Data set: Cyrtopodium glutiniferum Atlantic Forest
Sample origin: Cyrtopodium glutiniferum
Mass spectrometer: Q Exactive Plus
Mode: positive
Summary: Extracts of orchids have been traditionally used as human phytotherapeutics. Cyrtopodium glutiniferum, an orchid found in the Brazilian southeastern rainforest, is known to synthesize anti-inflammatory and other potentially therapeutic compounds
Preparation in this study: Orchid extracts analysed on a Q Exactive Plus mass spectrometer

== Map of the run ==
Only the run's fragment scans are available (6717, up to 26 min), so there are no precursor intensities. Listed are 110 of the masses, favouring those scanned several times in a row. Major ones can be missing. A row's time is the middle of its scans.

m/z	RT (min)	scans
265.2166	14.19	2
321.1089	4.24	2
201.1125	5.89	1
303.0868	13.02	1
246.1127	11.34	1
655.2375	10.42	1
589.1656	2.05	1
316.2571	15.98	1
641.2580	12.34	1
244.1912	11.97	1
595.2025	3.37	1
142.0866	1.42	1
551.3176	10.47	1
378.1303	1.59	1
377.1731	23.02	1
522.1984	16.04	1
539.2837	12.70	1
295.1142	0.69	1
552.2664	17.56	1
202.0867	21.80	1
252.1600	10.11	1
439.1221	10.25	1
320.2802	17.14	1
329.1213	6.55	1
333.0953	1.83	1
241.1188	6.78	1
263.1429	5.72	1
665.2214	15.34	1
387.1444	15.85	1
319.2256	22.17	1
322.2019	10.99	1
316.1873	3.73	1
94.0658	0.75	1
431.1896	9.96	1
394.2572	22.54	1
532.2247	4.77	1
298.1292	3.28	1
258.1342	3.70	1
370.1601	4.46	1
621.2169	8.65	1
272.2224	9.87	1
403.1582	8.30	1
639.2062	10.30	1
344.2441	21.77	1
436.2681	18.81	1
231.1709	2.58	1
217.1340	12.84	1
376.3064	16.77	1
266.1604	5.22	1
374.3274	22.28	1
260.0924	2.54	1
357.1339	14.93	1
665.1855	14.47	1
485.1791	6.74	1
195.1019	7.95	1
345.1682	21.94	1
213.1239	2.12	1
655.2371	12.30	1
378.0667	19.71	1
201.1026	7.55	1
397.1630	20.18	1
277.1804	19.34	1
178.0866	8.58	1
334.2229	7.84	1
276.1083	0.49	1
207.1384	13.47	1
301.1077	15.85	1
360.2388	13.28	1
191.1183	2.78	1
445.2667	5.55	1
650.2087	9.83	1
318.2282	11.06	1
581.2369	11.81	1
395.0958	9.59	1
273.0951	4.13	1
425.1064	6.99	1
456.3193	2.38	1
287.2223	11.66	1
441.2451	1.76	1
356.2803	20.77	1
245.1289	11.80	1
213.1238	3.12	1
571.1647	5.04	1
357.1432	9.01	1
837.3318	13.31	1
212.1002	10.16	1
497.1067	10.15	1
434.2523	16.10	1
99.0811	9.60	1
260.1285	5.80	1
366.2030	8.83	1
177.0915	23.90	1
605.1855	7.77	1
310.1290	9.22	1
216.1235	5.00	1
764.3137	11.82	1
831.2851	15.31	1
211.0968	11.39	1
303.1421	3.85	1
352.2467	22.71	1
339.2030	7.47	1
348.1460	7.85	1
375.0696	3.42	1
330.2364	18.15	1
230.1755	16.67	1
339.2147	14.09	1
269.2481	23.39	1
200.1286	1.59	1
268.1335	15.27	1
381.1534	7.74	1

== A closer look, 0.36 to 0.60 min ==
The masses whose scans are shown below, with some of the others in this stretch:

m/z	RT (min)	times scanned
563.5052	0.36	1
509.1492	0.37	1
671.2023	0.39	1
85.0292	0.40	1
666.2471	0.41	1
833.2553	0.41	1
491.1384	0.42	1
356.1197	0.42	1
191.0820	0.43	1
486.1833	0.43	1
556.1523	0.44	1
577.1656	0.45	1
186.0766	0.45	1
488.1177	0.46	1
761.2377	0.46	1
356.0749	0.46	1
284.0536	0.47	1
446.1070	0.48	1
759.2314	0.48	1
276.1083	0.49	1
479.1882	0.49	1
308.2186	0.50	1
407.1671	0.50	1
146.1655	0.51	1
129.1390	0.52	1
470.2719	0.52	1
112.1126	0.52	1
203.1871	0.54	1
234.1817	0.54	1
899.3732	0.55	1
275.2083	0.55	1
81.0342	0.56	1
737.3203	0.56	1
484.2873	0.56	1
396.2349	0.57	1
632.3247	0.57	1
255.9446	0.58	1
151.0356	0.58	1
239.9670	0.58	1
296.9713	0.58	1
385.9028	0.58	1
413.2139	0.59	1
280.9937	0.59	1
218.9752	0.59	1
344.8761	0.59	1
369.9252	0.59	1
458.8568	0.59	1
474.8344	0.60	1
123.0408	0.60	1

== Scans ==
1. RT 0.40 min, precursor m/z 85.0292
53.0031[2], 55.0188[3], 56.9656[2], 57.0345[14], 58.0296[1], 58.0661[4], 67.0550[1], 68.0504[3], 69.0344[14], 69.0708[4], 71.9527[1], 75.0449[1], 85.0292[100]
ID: Tentative composition C4H5O2+.

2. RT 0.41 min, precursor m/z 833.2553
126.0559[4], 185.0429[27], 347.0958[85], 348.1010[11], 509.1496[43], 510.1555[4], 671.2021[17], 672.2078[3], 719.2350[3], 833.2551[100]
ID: Ion C30H50NaO25+, likely [M+Na]+ of C30H50O25; structure open.

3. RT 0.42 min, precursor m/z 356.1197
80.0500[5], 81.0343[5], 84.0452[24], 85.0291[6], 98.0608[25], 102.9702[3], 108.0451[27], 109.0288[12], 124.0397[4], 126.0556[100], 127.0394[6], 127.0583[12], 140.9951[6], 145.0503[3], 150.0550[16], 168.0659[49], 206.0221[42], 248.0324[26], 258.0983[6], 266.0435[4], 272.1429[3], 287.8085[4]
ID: Small ions: 127.0394 C6H7O3+, 126.0556 C6H8NO2+, 109.0288 C6H5O2+, 108.0451 C6H6NO+, 98.0608 C5H8NO+, 85.0291 C4H5O2+, 84.0452 C4H6NO+, 81.0343 C5H5O+. Possible markers: 84.0452 (glutamate or glutamine fragment). Formula: undetermined. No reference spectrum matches.

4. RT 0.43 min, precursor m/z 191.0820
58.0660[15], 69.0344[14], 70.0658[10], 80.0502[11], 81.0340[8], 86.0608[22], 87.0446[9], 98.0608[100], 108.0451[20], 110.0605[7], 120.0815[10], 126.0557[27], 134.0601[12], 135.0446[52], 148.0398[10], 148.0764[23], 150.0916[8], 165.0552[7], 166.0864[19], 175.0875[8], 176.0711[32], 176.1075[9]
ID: Tentative composition C10H11N2O2+.
Fragment ions:
  69.0344: C4H5O+
  70.0658: C4H8N+
  80.0502: C5H6N+
  81.0340: C5H5O+
  86.0608: C4H8NO+
  87.0446: C4H7O2+
  98.0608: C5H8NO+ (loss of C5H3NO)
  108.0451: C6H6NO+ (loss of C4H5NO)
  110.0605: C6H8NO+ (loss of C4H3NO)
  120.0815: C8H10N+ (loss of C2HNO2)
  126.0557: C6H8NO2+ (loss of C4H3N)
  134.0601: C8H8NO+ (loss of C2H3NO)
  135.0446: C8H7O2+ (loss of C2H4N2)
  148.0398: C8H6NO2+ (loss of C2H5N)
  148.0764: C9H10NO+ (loss of HNCO)

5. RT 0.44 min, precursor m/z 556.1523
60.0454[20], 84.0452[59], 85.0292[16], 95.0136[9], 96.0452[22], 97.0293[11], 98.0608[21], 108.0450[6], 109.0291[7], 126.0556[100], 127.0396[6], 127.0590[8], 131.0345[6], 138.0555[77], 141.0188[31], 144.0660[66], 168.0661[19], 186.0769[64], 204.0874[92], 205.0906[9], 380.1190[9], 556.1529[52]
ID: The ion is C20H30NO17+. Class: Organooxygen compounds.
Fragment ions:
  60.0454: C2H6NO+
  84.0452: C4H6NO+
  85.0292: C4H5O2+
  95.0136: C5H3O2+
  96.0452: C5H6NO+
  97.0293: C5H5O2+
  98.0608: C5H8NO+
  108.0450: C6H6NO+
  109.0291: C6H5O2+
  126.0556: C6H8NO2+
  127.0396: C6H7O3+
  131.0345: C5H7O4+
  138.0555: C7H8NO2+
  141.0188: C6H5O4+
  144.0660: C6H10NO3+
  168.0661: C8H10NO3+
  186.0769: C8H12NO4+
  204.0874: C8H14NO5+
  556.1529: precursor

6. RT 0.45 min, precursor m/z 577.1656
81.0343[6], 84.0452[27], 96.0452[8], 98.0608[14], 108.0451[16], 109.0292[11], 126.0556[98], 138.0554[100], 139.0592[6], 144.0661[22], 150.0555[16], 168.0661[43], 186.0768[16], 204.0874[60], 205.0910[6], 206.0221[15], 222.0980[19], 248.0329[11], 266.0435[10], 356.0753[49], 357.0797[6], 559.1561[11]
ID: [M+H]+ of C19H33N2O16P; a weak lead is CC(=O)NC1C(O)OC(CO)C(OC2OC(COP(=O)(O)O)C(O)C(OC(C)C(=O)O)C2NC(C)=O)C1O or something close to it. Class: Organooxygen compounds.
Fragment ions:
  81.0343: C5H5O+
  84.0452: C4H6NO+
  96.0452: C5H6NO+
  98.0608: C5H8NO+
  108.0451: C6H6NO+
  109.0292: C6H5O2+
  126.0556: C6H8NO2+
  138.0554: C7H8NO2+
  144.0661: C6H10NO3+
  150.0555: C8H8NO2+
  168.0661: C8H10NO3+
  186.0768: C8H12NO4+
  204.0874: C8H14NO5+
  206.0221: C6H9NO5P+
  222.0980: C8H16NO6+
  248.0329: C8H11NO6P+
  266.0435: C8H13NO7P+
  356.0753: C11H19NO10P+
  559.1561: C19H32N2O15P+ (loss of H2O)
Chance of each structure for C19H33N2O16P [M+H]+:
  CC(=O)NC1C(O)OC(CO)C(OC2OC(COP(=O)(O)O)C(O)C(OC(C)C(=O)O)C2NC(C)=O)C1O, p=0.18
  something else, p=0.82

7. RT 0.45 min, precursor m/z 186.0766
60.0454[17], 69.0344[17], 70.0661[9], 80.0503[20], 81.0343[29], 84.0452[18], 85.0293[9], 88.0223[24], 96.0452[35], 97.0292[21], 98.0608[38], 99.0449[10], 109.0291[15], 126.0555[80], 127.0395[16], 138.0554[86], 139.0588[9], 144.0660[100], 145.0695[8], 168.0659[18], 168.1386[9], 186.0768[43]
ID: The ion is C8H12NO4+.
Fragment ions:
  60.0454: C2H6NO+
  69.0344: C4H5O+
  70.0661: C4H8N+
  80.0503: C5H6N+
  81.0343: C5H5O+
  84.0452: C4H6NO+
  85.0293: C4H5O2+
  96.0452: C5H6NO+ (loss of C3H6O3)
  97.0292: C5H5O2+ (loss of C3H7NO2)
  98.0608: C5H8NO+ (loss of C3H4O3)
  99.0449: C5H7O2+ (loss of C3H5NO2)
  109.0291: C6H5O2+ (loss of C2H7NO2)
  126.0555: C6H8NO2+ (loss of C2H4O2)
  127.0395: C6H7O3+ (loss of C2H5NO)
  138.0554: C7H8NO2+ (loss of CH4O2)
  144.0660: C6H10NO3+ (loss of C2H2O)
  168.0659: C8H10NO3+ (loss of H2O)
  186.0768: precursor

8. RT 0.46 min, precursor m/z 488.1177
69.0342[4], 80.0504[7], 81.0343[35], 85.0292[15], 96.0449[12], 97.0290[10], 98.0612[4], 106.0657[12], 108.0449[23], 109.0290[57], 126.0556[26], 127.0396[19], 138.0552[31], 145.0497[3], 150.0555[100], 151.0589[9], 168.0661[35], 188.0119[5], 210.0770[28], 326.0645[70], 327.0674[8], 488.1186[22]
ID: Candidate ion formulas, none certain: C27H22NO6S+, score 0.65. Under C27H22NO6S+: fragments: 326.0645 C21H12NOS+, 210.0770 C10H12NO4+, 168.0661 C8H10NO3+, 150.0555 C8H8NO2+, 138.0552 C7H8NO2+, 127.0396 C6H7O3+, 126.0556 C6H8NO2+, 109.0290 C6H5O2+, 108.0449 C6H6NO+, 106.0657 C7H8N+, 98.0612 C5H8NO+, 97.0290 C5H5O2+, 96.0449 C5H6NO+, 85.0292 C4H5O2+, 81.0343 C5H5O+, 80.0504 C5H6N+. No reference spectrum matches.

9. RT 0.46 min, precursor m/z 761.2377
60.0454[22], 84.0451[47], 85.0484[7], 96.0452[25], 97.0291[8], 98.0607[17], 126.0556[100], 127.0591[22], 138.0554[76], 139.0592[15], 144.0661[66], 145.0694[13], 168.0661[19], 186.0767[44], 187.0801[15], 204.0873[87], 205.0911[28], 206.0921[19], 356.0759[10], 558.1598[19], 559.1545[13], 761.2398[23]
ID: Tentative composition C28H43N2O22+. The selected precursor is its M+2 isotope peak.

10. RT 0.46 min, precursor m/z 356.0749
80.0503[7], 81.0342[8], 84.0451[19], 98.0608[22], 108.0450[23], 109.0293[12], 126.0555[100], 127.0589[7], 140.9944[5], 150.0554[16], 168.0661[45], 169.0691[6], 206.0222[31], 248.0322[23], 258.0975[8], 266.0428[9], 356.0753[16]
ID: The ion is C11H19NO10P+. Class: Organooxygen compounds.
Fragment ions:
  80.0503: C5H6N+
  81.0342: C5H5O+
  84.0451: C4H6NO+
  98.0608: C5H8NO+
  108.0450: C6H6NO+
  109.0293: C6H5O2+
  126.0555: C6H8NO2+
  150.0554: C8H8NO2+
  168.0661: C8H10NO3+
  206.0222: C6H9NO5P+
  356.0753: precursor

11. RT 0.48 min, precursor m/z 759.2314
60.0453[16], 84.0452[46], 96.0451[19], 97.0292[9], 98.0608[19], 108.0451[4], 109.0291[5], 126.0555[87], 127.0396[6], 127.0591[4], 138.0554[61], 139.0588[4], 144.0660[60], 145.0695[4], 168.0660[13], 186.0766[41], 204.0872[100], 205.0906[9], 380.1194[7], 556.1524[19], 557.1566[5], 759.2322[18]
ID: Ion C28H43N2O22+, likely [M+H-H2O]+ of C28H44N2O23; structure open. Class: Organooxygen compounds.
Fragment ions:
  60.0453: C2H6NO+
  84.0452: C4H6NO+
  96.0451: C5H6NO+
  97.0292: C5H5O2+
  98.0608: C5H8NO+
  108.0451: C6H6NO+
  109.0291: C6H5O2+
  126.0555: C6H8NO2+
  127.0396: C6H7O3+
  138.0554: C7H8NO2+
  144.0660: C6H10NO3+
  168.0660: C8H10NO3+
  186.0766: C8H12NO4+
  204.0872: C8H14NO5+
  556.1524: C20H30NO17+
  759.2322: precursor
Chance of each structure:
  beta-GlcpA-(1->3)-GlcpNAc-(1->4)-GlcpA-(1->3)-GlcpNAc, CC(=O)NC1C(O)OC(CO)C(O)C1OC1OC(C(=O)O)C(OC2OC(CO)C(O)C(OC3OC(C(=O)O)C(O)C(O)C3O)C2NC(C)=O)C(O)C1O as [M+H-H2O]+, p=0.07
  CC(=O)NC1C(O)OC(CO)C(O)C1OC1OC(C(=O)O)C(OC2OC(CO)C(O)C(OC3OC(C(=O)O)=CC(O)C3O)C2NC(C)=O)C(O)C1O as [M+H]+, p=0.07
  something else, p=0.86

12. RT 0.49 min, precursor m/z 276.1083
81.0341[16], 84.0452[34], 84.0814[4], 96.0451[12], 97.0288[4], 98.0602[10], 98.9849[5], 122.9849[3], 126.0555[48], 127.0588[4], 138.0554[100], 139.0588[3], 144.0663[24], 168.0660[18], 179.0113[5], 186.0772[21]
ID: The ion is C11H18NO7+. Class: Organooxygen compounds.
Fragment ions:
  81.0341: C5H5O+
  84.0452: C4H6NO+
  96.0451: C5H6NO+
  97.0288: C5H5O2+
  98.0602: C5H8NO+
  126.0555: C6H8NO2+
  138.0554: C7H8NO2+
  144.0663: C6H10NO3+
  168.0660: C8H10NO3+
  186.0772: C8H12NO4+ (loss of C3H6O3)

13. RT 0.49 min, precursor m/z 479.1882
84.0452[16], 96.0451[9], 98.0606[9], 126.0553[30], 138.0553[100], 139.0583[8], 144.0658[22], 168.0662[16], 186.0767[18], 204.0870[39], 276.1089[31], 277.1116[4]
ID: [M+H-H2O]+ of C19H32N2O13; probably (NAG)(NAM)-None, CC(=O)NC1C(OC2C(CO)OC(O)C(NC(C)=O)C2OC(C)C(=O)O)OC(CO)C(O)C1O or a near isomer. Class: Organooxygen compounds.
Fragment ions:
  84.0452: C4H6NO+
  96.0451: C5H6NO+
  98.0606: C5H8NO+
  126.0553: C6H8NO2+
  138.0553: C7H8NO2+
  144.0658: C6H10NO3+
  168.0662: C8H10NO3+
  186.0767: C8H12NO4+
  204.0870: C8H14NO5+
  276.1089: C11H18NO7+
Chance of each structure:
  (NAG)(NAM)-None, CC(=O)NC1C(OC2C(CO)OC(O)C(NC(C)=O)C2OC(C)C(=O)O)OC(CO)C(O)C1O as [M+H-H2O]+, p=0.24
  (NAG)(anNAM)-None, CC(=O)NC1C(OC2C3COC(O3)C(NC(C)=O)C2OC(C)C(=O)O)OC(CO)C(O)C1O as [M+H]+, p=0.07
  beta-MurNAc-(1->4)-GlcpNAc, CC(=O)NC1C(O)OC(CO)C(OC2OC(CO)C(O)C(OC(C)C(=O)O)C2NC(C)=O)C1O as [M+H-H2O]+, p=0.07
  CC(=O)NC1C(OC(=O)C(C)OC2C(O)C(CO)OC(O)C2NC(C)=O)OC(CO)C(O)C1O as [M+H-H2O]+, p=0.03
  something else, p=0.59

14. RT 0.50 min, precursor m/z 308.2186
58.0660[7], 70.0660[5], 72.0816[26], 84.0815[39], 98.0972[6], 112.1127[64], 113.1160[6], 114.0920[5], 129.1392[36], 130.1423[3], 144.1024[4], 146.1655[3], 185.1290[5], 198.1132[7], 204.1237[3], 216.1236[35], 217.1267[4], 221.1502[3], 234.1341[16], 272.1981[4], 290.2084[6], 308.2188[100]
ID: Ion C13H30N3O5+, likely [M+H]+ of C13H29N3O5; structure open. Class: Organooxygen compounds.
Fragment ions:
  58.0660: C3H8N+
  70.0660: C4H8N+
  72.0816: C4H10N+
  84.0815: C5H10N+
  98.0972: C6H12N+
  112.1127: C7H14N+
  114.0920: C6H12NO+
  129.1392: C7H17N2+
  144.1024: C7H14NO2+
  146.1655: C7H20N3+
  198.1132: C10H16NO3+
  204.1237: C9H18NO4+
  216.1236: C10H18NO4+
  221.1502: C9H21N2O4+ (loss of C4H9NO)
  234.1341: C10H20NO5+ (loss of C3H10N2)
  272.1981: C13H26N3O3+ (loss of 2 H2O)
  290.2084: C13H28N3O4+ (loss of H2O)
  308.2188: precursor

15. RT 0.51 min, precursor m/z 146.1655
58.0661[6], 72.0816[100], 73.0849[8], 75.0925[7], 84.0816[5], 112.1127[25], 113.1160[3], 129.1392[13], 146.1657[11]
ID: [M+H]+ of spermidine (C7H19N3); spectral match. NCCCCNCCCN. Belongs to Organic nitrogen compounds > Organonitrogen compounds.
Fragment ions:
  58.0661: C3H8N+ (loss of C4H12N2)
  72.0816: C4H10N+ (piece *CCCCN)
  75.0925: C3H11N2+ (loss of C4H9N)
  129.1392: C7H17N2+ (loss of NH3)
  146.1657: precursor

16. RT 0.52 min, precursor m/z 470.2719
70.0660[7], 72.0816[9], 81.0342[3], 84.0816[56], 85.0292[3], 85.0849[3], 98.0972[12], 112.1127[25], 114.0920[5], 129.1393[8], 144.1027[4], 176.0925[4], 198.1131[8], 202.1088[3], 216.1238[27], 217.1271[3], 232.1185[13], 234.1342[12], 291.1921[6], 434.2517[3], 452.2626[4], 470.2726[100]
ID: Ion C19H40N3O10+, likely [M+H]+ of C19H39N3O10; structure open. Class: Organooxygen compounds.
Fragment ions:
  70.0660: C4H8N+
  72.0816: C4H10N+
  81.0342: C5H5O+
  84.0816: C5H10N+
  85.0292: C4H5O2+
  98.0972: C6H12N+
  112.1127: C7H14N+
  114.0920: C6H12NO+
  129.1393: C7H17N2+
  144.1027: C7H14NO2+
  176.0925: C7H14NO4+
  198.1131: C10H16NO3+
  202.1088: C9H16NO4+
  216.1238: C10H18NO4+
  232.1185: C10H18NO5+
  234.1342: C10H20NO5+
  434.2517: C19H36N3O8+ (loss of 2 H2O)
  452.2626: C19H38N3O9+ (loss of H2O)
  470.2726: precursor
Chance of each structure for C19H39N3O10 [M+H]+:
  O=C(CNCCCCNCCCNCC(=O)C(O)C(O)C(O)CO)C(O)C(O)C(O)CO, p=0.11
  NCCCNCCCCNCC(=O)C(O)C(OC1OC(CO)C(O)C(O)C1O)C(O)CO (in silico), p=0.03
  something else, p=0.86

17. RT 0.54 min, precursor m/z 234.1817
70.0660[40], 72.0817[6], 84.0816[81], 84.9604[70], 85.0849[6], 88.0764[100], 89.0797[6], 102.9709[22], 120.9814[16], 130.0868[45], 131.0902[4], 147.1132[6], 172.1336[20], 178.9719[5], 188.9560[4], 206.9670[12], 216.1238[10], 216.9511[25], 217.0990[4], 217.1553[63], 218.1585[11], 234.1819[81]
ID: Ion C10H24N3O3+, likely [M+H]+ of C10H23N3O3; structure open. Class: Carboxylic acids and derivatives.
Fragment ions:
  70.0660: C4H8N+
  72.0817: C4H10N+
  84.0816: C5H10N+
  88.0764: C4H10NO+
  130.0868: C6H12NO2+
  147.1132: C6H15N2O2+ (loss of C4H9NO)
  172.1336: C9H18NO2+ (loss of CH6N2O)
  217.1553: C10H21N2O3+ (loss of NH3)
  234.1819: precursor
Chance of each structure for C10H23N3O3 [M+H]+:
  Hypusine, NCCC(O)CNCCCCC(N)C(=O)O, p=0.24
  NCC(O)CCNCCCCC(N)C(=O)O (in silico), p=0.04
  something else, p=0.72

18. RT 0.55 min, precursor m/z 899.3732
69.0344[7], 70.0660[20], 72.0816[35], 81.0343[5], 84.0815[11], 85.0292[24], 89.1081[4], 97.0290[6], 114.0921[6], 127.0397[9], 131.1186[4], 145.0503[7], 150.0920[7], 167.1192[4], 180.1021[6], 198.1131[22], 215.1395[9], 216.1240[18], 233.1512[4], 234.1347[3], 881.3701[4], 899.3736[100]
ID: Small ions: 167.1192 C9H15N2O+, 150.0920 C9H12NO+, 145.0503 C6H9O4+, 131.1186 C6H15N2O+, 127.0397 C6H7O3+, 114.0921 C6H12NO+, 97.0290 C5H5O2+, 89.1081 C4H13N2+, 85.0292 C4H5O2+, 84.0815 C5H10N+, 81.0343 C5H5O+, 72.0816 C4H10N+, 70.0660 C4H8N+, 69.0344 C4H5O+. Possible markers: 84.0815 (lysine or pipecolate immonium), 70.0660 (proline immonium). Formula: undetermined. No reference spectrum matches.

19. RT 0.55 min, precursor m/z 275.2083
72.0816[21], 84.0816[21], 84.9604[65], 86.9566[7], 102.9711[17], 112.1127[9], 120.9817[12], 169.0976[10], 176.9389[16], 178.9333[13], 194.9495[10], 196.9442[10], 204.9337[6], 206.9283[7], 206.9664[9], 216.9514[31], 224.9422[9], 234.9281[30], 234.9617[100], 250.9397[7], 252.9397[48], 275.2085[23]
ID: Tentative composition C12H27N4O3+. Another ion of the same compound would help confirm this. Some main peaks are unassigned, so the spectrum may be mixed.

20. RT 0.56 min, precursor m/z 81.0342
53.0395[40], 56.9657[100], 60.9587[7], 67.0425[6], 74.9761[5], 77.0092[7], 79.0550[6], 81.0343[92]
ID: Losses from the precursor: CO to 53.0395. Formula: undetermined. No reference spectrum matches.

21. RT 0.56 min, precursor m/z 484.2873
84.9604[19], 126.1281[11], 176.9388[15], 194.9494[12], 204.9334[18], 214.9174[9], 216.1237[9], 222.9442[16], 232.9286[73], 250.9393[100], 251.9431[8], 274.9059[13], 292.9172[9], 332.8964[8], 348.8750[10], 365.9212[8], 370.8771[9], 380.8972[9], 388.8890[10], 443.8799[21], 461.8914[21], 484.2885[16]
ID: Small ions: 126.1281 C8H16N+. Formula: undetermined. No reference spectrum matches.

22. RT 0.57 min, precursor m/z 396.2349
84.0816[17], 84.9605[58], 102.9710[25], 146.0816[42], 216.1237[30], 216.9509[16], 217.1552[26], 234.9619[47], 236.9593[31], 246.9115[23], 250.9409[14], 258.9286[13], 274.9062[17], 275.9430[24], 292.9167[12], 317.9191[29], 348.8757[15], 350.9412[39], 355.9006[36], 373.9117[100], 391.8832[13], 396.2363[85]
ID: Small ions: 146.0816 C6H12NO3+, 84.0816 C5H10N+. Possible markers: 84.0816 (lysine or pipecolate immonium). Formula: undetermined. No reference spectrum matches.

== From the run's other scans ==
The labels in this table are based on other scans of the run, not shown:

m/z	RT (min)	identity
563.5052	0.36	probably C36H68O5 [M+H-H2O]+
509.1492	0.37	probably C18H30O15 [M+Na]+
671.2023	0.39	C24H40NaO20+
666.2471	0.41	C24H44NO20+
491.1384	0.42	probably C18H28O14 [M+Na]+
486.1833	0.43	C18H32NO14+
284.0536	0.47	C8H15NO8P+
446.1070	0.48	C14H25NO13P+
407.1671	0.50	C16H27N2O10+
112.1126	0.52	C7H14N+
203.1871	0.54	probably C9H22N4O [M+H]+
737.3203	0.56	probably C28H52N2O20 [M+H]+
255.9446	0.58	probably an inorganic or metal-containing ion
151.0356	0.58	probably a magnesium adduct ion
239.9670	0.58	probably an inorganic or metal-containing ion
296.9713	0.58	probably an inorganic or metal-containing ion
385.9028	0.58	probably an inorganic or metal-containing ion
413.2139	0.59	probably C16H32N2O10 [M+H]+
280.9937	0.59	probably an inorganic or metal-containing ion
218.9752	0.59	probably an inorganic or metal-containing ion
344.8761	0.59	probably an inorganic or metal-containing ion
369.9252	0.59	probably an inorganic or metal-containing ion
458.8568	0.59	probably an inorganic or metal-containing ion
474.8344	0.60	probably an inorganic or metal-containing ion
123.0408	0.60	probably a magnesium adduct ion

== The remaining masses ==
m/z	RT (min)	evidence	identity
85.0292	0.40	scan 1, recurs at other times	tentatively C4H5O2+ (perhaps background, or a peak's tail)
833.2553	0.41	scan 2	probably C30H50O25 [M+Na]+
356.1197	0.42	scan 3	no label
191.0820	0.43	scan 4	tentatively C10H11N2O2+
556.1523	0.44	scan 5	C20H30NO17+
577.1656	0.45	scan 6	tentatively CC(=O)NC1C(O)OC(CO)C(OC2OC(COP(=O)(O)O)C(O)C(OC(C)C(=O)O)C2NC(C)=O)C1O or an isomer, C19H33N2O16P [M+H]+
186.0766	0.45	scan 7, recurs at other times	C8H12NO4+ (perhaps background, or a peak's tail)
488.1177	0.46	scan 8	no label
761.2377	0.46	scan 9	perhaps an isotope peak of C28H43N2O22+
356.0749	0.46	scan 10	C11H19NO10P+
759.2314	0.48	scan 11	probably C28H44N2O23 [M+H-H2O]+
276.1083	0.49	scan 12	C11H18NO7+
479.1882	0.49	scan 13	likely (NAG)(NAM)-None or an isomer, C19H32N2O13 [M+H-H2O]+
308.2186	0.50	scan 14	probably C13H29N3O5 [M+H]+
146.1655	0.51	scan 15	putatively spermidine, C7H19N3 [M+H]+
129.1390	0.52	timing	probably [M+H-NH3]+ of the molecule that gives 146.1655 (putatively spermidine)
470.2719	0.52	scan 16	probably C19H39N3O10 [M+H]+
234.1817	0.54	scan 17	probably C10H23N3O3 [M+H]+
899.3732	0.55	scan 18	no label
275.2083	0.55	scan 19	tentatively C12H27N4O3+ (the spectrum may be mixed)
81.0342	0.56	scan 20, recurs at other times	no label (perhaps background, or a peak's tail)
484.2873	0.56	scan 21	no label
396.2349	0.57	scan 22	no label
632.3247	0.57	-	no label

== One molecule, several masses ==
- At 0.51 min, 2 masses probably come from one molecule, putatively spermidine (C7H19N3): 146.1655 [M+H]+ and 129.1390 [M+H-NH3]+.